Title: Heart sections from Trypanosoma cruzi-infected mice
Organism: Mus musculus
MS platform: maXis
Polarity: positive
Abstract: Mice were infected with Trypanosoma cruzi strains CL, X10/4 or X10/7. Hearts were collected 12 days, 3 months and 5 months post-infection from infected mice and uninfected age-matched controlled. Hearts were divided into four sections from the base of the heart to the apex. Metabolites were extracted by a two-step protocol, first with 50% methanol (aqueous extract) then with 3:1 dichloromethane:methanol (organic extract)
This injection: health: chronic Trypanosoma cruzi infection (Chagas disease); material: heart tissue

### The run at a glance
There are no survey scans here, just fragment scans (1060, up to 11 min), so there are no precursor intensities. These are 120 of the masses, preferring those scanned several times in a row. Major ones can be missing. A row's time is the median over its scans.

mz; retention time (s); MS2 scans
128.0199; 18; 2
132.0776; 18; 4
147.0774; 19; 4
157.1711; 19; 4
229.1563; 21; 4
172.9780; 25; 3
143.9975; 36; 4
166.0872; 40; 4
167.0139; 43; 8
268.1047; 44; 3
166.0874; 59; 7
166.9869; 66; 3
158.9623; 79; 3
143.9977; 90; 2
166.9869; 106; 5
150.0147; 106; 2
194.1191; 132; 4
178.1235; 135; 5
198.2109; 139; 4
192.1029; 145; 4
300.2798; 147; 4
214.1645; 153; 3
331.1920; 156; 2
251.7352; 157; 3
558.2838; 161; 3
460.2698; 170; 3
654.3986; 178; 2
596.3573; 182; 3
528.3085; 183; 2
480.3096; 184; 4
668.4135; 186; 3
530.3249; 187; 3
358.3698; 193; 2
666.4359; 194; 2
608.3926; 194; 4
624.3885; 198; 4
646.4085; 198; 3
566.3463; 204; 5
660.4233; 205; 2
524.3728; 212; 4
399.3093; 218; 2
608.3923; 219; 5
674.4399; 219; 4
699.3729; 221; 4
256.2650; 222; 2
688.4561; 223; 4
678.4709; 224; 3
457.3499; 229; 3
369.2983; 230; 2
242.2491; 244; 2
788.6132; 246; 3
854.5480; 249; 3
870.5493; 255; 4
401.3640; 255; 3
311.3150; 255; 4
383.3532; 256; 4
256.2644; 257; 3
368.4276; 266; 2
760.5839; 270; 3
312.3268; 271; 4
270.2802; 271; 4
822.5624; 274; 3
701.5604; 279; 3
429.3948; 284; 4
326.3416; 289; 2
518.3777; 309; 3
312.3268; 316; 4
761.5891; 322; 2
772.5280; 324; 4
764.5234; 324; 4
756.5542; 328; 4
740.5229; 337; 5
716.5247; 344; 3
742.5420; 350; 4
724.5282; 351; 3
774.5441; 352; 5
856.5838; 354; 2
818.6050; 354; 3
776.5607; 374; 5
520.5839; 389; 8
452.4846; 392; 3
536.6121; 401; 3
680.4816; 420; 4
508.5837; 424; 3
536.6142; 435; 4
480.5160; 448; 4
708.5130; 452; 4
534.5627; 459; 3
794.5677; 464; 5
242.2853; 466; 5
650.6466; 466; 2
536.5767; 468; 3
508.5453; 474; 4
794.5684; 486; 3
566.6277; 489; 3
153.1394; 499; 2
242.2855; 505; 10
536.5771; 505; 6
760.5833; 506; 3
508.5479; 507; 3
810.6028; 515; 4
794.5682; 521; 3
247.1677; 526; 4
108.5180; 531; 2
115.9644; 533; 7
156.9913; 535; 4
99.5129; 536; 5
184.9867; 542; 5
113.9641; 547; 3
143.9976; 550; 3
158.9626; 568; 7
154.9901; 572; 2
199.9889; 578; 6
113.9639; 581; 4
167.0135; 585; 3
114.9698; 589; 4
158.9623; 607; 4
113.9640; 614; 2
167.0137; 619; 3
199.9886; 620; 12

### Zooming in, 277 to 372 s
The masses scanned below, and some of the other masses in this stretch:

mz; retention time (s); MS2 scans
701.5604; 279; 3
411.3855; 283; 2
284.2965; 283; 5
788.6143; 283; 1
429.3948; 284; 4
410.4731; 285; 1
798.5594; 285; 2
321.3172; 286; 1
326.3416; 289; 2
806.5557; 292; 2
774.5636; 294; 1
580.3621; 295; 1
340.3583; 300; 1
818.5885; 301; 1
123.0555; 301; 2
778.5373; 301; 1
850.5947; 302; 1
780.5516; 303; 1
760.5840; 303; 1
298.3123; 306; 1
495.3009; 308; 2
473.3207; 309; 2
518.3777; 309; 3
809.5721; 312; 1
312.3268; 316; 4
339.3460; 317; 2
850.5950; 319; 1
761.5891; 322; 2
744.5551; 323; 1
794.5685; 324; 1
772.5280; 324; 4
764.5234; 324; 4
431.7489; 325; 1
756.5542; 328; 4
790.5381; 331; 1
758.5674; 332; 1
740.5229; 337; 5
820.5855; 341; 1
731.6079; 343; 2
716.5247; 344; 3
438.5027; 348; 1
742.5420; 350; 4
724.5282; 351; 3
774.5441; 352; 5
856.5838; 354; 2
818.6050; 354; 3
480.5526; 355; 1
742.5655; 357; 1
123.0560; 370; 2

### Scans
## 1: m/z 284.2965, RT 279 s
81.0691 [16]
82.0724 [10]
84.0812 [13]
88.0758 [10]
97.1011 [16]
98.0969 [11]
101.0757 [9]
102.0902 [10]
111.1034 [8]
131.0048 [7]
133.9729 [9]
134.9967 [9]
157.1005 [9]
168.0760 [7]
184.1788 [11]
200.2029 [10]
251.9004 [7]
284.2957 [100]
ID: Ion C18H38NO+, likely [M+H]+ of C18H37NO; structure open. This scan alone may not settle the call.
Peak assignments:
  81.0691 = C6H9+
  84.0812 = C5H10N+
  88.0758 = C4H10NO+
  97.1011 = C7H13+
  98.0969 = C6H12N+
  102.0902 = C5H12NO+
  200.2029 = C12H26NO+
  284.2957 = C18H38NO+ (precursor)

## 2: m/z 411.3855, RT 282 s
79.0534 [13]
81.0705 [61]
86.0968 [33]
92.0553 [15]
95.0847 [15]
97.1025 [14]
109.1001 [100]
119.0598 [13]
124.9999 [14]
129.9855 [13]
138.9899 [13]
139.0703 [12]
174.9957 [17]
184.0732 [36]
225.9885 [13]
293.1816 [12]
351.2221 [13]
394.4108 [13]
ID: Low-mass fragments fit 97.1025 C7H13+, 86.0968 C5H12N+, 81.0705 C6H9+. No confident formula. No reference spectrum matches.

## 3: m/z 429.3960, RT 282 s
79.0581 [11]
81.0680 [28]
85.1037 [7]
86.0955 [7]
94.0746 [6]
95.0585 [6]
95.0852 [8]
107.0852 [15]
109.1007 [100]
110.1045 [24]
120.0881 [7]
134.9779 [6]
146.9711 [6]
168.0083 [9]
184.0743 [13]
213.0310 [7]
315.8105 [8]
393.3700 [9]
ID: Ion formula probably C26H53O4+. This scan alone may not settle the call.
Peak assignments:
  95.0852 = C7H11+
  107.0852 = C8H11+
  109.1007 = C8H13+
  393.3700 = C26H49O2+

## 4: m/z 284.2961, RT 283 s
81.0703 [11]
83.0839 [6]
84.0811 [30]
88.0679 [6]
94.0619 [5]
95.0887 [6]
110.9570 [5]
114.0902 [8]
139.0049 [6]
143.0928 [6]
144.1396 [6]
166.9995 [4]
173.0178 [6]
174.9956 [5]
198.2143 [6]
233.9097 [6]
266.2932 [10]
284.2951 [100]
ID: Ion formula probably C18H38NO+.

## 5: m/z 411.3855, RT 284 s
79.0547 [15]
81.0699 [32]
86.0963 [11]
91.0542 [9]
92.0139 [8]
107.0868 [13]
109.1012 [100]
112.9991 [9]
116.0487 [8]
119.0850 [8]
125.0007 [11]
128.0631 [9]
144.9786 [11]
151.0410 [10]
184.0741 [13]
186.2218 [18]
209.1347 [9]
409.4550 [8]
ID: Low-mass fragments fit 107.0868 C8H11+, 86.0963 C5H12N+, 79.0547 C6H7+. No confident formula. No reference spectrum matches.

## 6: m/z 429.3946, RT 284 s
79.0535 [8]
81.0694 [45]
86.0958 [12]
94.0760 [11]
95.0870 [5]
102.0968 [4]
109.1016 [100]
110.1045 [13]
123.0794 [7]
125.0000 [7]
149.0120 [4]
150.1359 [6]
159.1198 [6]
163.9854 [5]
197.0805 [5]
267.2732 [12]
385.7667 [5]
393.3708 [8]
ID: Low-mass fragments fit 109.1016 C8H13+, 86.0958 C5H12N+. Tentative formulas, best first: C27H49N4+, score 0.10. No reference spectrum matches.

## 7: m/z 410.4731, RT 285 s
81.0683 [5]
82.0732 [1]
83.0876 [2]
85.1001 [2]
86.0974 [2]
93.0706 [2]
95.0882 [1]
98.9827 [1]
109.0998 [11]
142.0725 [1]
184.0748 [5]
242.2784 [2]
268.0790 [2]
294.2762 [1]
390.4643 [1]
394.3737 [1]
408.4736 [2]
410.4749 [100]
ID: Low-mass fragments fit 93.0706 C7H9+, 86.0974 C5H12N+, 85.1001 C6H13+. No confident formula. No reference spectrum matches.

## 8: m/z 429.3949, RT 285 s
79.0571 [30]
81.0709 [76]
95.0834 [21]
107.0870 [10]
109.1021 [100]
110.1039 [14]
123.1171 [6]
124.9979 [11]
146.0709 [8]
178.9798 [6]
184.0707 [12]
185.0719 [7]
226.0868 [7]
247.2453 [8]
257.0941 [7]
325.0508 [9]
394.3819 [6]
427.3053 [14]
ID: Ion formula probably C26H53O4+. This scan alone may not settle the call.
Peak assignments:
  81.0709 = C6H9+
  107.0870 = C8H11+
  109.1021 = C8H13+
  123.1171 = C9H15+

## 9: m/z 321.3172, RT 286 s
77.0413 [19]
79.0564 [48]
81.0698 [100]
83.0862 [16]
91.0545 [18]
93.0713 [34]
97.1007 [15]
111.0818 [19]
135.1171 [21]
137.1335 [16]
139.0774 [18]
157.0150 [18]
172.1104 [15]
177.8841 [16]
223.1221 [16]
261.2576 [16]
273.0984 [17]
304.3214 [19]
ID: Ion formula probably C22H41O+. This scan alone may not settle the call.

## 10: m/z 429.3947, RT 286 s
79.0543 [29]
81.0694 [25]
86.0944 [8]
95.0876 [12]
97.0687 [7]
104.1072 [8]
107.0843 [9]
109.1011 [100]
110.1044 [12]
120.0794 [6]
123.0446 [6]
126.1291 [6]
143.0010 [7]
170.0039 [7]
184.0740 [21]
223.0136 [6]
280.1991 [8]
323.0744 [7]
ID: Ion formula probably C26H53O4+. This scan alone may not settle the call.
Peak assignments:
  79.0543 = C6H7+
  81.0694 = C6H9+
  107.0843 = C8H11+
  109.1011 = C8H13+

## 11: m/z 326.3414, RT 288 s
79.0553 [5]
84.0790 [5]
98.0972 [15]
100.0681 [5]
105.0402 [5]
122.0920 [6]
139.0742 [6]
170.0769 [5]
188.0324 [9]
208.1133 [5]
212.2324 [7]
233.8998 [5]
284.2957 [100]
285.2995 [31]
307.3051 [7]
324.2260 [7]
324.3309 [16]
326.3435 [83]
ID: Ion formula probably C21H44NO+.
Candidates for C21H43NO [M+H]+, with the chance of each:
  N-propyloctadecanamide, CCCCCCCCCCCCCCCCCC(=O)NCCC 0.16
  something else 0.84
Peak assignments:
  79.0553 = C6H7+
  98.0972 = C6H12N+
  284.2957 = C18H38NO+
  326.3435 = C21H44NO+ (precursor)

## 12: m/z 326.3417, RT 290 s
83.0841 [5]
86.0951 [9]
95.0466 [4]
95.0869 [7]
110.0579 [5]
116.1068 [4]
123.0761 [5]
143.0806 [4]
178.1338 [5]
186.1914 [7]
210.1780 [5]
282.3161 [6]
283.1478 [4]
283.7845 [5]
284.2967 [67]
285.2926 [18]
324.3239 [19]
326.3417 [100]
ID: Ion formula probably C21H44NO+.
Peak assignments:
  83.0841 = C6H11+
  86.0951 = C5H12N+
  95.0869 = C7H11+
  116.1068 = C6H14NO+
  282.3161 = C19H40N+
  284.2967 = C18H38NO+
  326.3417 = C21H44NO+ (precursor)

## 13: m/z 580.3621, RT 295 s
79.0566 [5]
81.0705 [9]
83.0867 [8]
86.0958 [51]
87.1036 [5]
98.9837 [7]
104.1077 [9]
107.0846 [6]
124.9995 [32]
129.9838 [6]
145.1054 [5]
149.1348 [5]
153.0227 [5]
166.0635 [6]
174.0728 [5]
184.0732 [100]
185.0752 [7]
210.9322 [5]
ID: Likely the lipid PC 20:1;O (C28H54NO9P, [M+H]+).
Peak assignments:
  81.0705 = C6H9+
  83.0867 = C6H11+
  86.0958 = C5H12N+
  98.9837 = H4O4P+
  104.1077 = C5H14NO+
  107.0846 = C8H11+
  166.0635 = C5H13NO3P+

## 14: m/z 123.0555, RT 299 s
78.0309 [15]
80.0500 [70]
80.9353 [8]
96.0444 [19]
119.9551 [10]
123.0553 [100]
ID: Tentatively Nicotinamide, NC(=O)c1cccnc1 (C6H6N2O, [M+H]+). Likely class: Pyridines and derivatives.
Candidates for C6H6N2O [M+H]+, with the chance of each:
  Nicotinamide, NC(=O)c1cccnc1 0.56
  Isonicotinamide, NC(=O)c1ccncc1 0.17
  something else 0.27
Peak assignments:
  80.0500 = C5H6N+
  96.0444 = C5H6NO+
  123.0553 = C6H7N2O+ (precursor)

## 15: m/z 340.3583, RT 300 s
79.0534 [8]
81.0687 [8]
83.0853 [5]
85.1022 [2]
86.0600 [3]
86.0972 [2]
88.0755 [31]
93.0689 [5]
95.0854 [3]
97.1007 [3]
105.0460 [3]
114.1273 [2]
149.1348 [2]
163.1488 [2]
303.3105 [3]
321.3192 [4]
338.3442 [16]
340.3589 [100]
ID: Ion C22H46NO+, likely [M+H]+ of C22H45NO; structure open. This scan alone may not settle the call.
Candidates for C22H45NO [M+H]+, with the chance of each:
  Docosanamide, CCCCCCCCCCCCCCCCCCCCCC(N)=O 0.32
  something else 0.68
Peak assignments:
  79.0534 = C6H7+
  81.0687 = C6H9+
  83.0853 = C6H11+
  85.1022 = C6H13+
  86.0600 = C4H8NO+
  86.0972 = C5H12N+
  88.0755 = C4H10NO+
  93.0689 = C7H9+
  95.0854 = C7H11+
  97.1007 = C7H13+
  114.1273 = C7H16N+
  163.1488 = C12H19+
  340.3589 = C22H46NO+ (precursor)

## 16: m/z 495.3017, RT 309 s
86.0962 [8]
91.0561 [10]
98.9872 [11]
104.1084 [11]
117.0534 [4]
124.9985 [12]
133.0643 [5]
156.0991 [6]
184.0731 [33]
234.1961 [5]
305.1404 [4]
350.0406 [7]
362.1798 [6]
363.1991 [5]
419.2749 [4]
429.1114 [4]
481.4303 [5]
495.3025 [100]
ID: Low-mass fragments fit 117.0534 C5H9O3+, 104.1084 C5H14NO+, 86.0962 C5H12N+. No confident formula. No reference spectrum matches.

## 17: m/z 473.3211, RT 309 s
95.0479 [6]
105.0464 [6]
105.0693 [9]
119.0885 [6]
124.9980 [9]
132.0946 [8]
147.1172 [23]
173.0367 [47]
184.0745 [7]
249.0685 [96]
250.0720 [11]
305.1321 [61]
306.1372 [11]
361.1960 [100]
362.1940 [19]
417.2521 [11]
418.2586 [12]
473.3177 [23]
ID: Ion C29H46O3P+, likely [M+H]+ of C29H45O3P; structure open. Likely class: Benzene and substituted derivatives.
Candidates for C29H45O3P [M+H]+, with the chance of each:
  CC(C)(C)c1ccc(OP(C)(=O)Oc2ccc(C(C)(C)C)cc2C(C)(C)C)c(C(C)(C)C)c1 0.25
  bis(2,4-ditert-butylphenyl) methyl phosphite, COP(Oc1ccc(C(C)(C)C)cc1C(C)(C)C)Oc1ccc(C(C)(C)C)cc1C(C)(C)C 0.14
  Cc1cc(C(C)(C)C)c(OP(O)Oc2ccc(C(C)(C)C)cc2C(C)(C)C)c(C(C)(C)C)c1 0.11
  something else 0.50
Peak assignments:
  105.0693 = C8H9+
  147.1172 = C11H15+
  173.0367 = C7H10O3P+
  305.1321 = C17H22O3P+
  361.1960 = C21H30O3P+
  417.2521 = C25H38O3P+
  473.3177 = C29H46O3P+ (precursor)

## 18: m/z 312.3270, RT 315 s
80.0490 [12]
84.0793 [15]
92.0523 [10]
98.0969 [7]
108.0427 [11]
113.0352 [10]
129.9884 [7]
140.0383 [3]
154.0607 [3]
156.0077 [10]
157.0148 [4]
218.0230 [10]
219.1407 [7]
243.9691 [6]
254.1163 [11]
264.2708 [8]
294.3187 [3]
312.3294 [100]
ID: Ion formula probably C20H42NO+. This scan alone may not settle the call.

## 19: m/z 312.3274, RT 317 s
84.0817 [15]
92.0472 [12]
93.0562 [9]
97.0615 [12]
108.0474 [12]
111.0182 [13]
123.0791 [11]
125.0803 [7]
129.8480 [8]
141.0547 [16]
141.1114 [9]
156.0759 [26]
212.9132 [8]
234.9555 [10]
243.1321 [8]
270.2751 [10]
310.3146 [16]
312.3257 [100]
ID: Ion formula probably C20H42NO+. This scan alone may not settle the call.

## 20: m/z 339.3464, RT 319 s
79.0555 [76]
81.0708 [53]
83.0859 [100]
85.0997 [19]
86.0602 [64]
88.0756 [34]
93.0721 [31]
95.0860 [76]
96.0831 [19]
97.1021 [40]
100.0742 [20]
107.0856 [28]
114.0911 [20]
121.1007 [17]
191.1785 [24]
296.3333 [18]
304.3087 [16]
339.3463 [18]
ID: Precursor loses H2O + NH3 to 304.3087. Low-mass fragments fit 97.1021 C7H13+, 95.0860 C7H11+, 88.0756 C4H10NO+, 86.0602 C4H8NO+, 85.0997 C6H13+, 83.0859 C6H11+, 81.0708 C6H9+, 79.0555 C6H7+. No confident formula. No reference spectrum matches.

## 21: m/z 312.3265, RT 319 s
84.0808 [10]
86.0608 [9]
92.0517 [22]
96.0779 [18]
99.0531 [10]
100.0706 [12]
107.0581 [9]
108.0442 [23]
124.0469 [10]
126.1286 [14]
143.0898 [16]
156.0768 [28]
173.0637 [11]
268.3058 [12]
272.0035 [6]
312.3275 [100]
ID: Ion formula probably C20H42NO+. This scan alone may not settle the call.

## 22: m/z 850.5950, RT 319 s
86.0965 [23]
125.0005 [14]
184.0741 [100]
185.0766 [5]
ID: Ion C48H85NO9P+, likely [M+H]+ of C48H84NO9P; structure open. Likely class: Glycerophospholipids.
Peak assignments:
  86.0965 = C5H12N+

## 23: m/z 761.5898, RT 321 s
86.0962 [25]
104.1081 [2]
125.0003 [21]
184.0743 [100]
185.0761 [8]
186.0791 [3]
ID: Likely the lipid PC 34:1 (C42H82NO8P, [M+H]+). What was isolated is the M+1 isotope of that ion.

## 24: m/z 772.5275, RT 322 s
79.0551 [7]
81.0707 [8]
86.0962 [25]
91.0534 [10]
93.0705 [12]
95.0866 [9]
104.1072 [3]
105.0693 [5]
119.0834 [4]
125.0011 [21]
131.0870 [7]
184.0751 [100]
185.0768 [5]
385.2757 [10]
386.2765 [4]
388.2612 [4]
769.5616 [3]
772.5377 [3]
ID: Low-mass fragments fit 95.0866 C7H11+, 93.0705 C7H9+, 86.0962 C5H12N+, 81.0707 C6H9+, 79.0551 C6H7+. No confident formula. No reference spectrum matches.

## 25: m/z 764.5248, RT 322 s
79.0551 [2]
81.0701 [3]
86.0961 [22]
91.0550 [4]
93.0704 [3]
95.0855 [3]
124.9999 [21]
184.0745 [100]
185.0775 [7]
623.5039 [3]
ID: Ion formula probably C43H75NO8P+. Likely class: Glycerophospholipids.
Peak assignments:
  86.0961 = C5H12N+

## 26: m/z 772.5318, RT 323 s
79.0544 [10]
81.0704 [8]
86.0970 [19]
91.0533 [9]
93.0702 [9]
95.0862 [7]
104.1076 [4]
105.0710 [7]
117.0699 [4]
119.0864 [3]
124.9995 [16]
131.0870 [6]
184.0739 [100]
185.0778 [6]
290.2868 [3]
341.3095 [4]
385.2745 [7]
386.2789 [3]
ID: Low-mass fragments fit 95.0862 C7H11+, 93.0702 C7H9+, 86.0970 C5H12N+, 81.0704 C6H9+, 79.0544 C6H7+. No confident formula. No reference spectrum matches.

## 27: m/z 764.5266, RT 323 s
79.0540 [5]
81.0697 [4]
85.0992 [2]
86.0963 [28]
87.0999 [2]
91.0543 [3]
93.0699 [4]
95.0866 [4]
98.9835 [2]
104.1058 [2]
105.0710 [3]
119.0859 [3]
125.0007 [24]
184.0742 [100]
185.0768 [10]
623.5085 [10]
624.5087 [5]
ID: Ion formula probably C43H75NO8P+. Likely class: Glycerophospholipids.
Peak assignments:
  79.0540 = C6H7+
  81.0697 = C6H9+
  86.0963 = C5H12N+
  95.0866 = C7H11+
  623.5085 = C41H67O4+
  624.5087 = C37H71NO4P+

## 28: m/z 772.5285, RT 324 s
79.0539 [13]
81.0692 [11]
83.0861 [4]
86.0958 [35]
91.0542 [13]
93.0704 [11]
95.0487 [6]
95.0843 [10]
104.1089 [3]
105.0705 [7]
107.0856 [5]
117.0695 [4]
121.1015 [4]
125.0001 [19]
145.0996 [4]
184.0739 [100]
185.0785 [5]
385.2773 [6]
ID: Ion formula probably C45H75NO7P+. This ion alone may not settle the call.
Peak assignments:
  79.0539 = C6H7+
  81.0692 = C6H9+
  86.0958 = C5H12N+
  91.0542 = C7H7+
  93.0704 = C7H9+
  95.0487 = C6H7O+
  95.0843 = C7H11+
  105.0705 = C8H9+
  107.0856 = C8H11+

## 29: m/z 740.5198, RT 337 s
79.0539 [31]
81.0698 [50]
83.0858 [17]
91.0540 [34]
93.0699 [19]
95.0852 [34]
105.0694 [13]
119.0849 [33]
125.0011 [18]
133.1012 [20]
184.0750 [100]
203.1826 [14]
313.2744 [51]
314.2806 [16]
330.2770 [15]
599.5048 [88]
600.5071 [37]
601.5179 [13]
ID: Ion formula C41H75NO8P+; adduct and structure open. Likely class: Glycerophospholipids. This scan alone may not settle the call.
Peak assignments:
  79.0539 = C6H7+
  81.0698 = C6H9+
  83.0858 = C6H11+
  91.0540 = C7H7+
  93.0699 = C7H9+
  95.0852 = C7H11+
  105.0694 = C8H9+
  119.0849 = C9H11+
  133.1012 = C10H13+
  313.2744 = C19H37O3+
  599.5048 = C39H67O4+
  601.5179 = C39H69O4+

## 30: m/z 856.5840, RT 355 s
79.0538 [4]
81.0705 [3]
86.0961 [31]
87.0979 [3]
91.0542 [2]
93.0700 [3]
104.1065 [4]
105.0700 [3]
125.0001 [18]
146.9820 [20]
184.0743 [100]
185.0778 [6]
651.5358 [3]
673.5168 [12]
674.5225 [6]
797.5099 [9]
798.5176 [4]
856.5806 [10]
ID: Ion formula probably C48H84NNaO8P+. Likely class: Glycerophospholipids. This ion alone may not settle the call.
Peak assignments:
  79.0538 = C6H7+
  86.0961 = C5H12N+
  146.9820 = C2H5NaO4P+
  797.5099 = C45H75NaO8P+
  856.5806 = C48H84NNaO8P+ (precursor)

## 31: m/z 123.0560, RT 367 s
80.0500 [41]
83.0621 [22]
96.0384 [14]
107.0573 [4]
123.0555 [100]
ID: Tentatively Nicotinamide, NC(=O)c1cccnc1 (C6H6N2O, [M+H]+). This scan alone may not settle the call.
Candidates for C6H6N2O [M+H]+, with the chance of each:
  Nicotinamide, NC(=O)c1cccnc1 0.68
  Isonicotinamide, NC(=O)c1ccncc1 0.03
  2,4-diazabicyclo[4.2.0]octa-1(6),4-dien-3-one, O=c1ncc2c([nH]1)CC2 0.03
  something else 0.26
Peak assignments:
  80.0500 = C5H6N+
  123.0555 = C6H7N2O+ (precursor)

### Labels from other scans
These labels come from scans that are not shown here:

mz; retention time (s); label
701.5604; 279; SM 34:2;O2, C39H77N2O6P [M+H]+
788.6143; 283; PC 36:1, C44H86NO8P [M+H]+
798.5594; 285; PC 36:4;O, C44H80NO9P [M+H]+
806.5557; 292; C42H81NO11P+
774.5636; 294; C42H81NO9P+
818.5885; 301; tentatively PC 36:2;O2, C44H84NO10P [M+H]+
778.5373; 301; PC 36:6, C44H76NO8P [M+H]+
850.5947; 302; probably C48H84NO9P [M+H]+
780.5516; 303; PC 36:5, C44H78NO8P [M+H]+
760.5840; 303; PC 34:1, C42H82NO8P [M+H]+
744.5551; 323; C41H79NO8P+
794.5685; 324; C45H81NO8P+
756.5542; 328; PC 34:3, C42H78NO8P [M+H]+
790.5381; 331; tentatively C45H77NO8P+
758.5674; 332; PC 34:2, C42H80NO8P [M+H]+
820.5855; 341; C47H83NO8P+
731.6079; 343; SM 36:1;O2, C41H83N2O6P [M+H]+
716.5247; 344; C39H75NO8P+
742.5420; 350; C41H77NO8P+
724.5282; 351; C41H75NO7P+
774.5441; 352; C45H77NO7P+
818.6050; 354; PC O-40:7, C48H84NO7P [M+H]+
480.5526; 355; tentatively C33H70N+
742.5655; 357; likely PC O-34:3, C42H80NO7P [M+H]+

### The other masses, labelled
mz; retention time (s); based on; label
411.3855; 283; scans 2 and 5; unlabelled
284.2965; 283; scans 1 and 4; probably C18H37NO [M+H]+
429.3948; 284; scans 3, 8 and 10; tentatively C26H53O4+
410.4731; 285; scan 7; unlabelled
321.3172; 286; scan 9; tentatively C22H41O+
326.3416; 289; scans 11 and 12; tentatively C21H44NO+
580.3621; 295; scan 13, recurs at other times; likely PC 20:1;O, C28H54NO9P [M+H]+ (perhaps background, or a peak's tail)
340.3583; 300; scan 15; probably C22H45NO [M+H]+
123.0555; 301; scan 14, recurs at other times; tentatively Nicotinamide, C6H6N2O [M+H]+ (perhaps background, or a peak's tail)
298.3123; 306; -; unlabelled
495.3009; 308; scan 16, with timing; probably [M+Na]+ of the molecule that gives 473.3207 (C29H45O3P)
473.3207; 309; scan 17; probably C29H45O3P [M+H]+
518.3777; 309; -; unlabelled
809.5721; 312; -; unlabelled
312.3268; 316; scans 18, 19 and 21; tentatively C20H42NO+
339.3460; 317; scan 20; unlabelled
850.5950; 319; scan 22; probably C48H84NO9P [M+H]+
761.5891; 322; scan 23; perhaps an isotope peak of C42H83NO8P+
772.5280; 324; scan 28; tentatively C45H75NO7P+
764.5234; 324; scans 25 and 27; tentatively C43H75NO8P+
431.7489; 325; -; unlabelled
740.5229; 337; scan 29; probably C41H75NO8P+
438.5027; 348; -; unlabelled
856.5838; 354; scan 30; tentatively C48H84NNaO8P+
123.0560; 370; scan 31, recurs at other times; tentatively Nicotinamide, C6H6N2O [M+H]+ (perhaps background, or a peak's tail)

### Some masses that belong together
- At 309 s, 2 masses probably come from one molecule, C29H45O3P: 473.3207 [M+H]+ and 495.3009 [M+Na]+.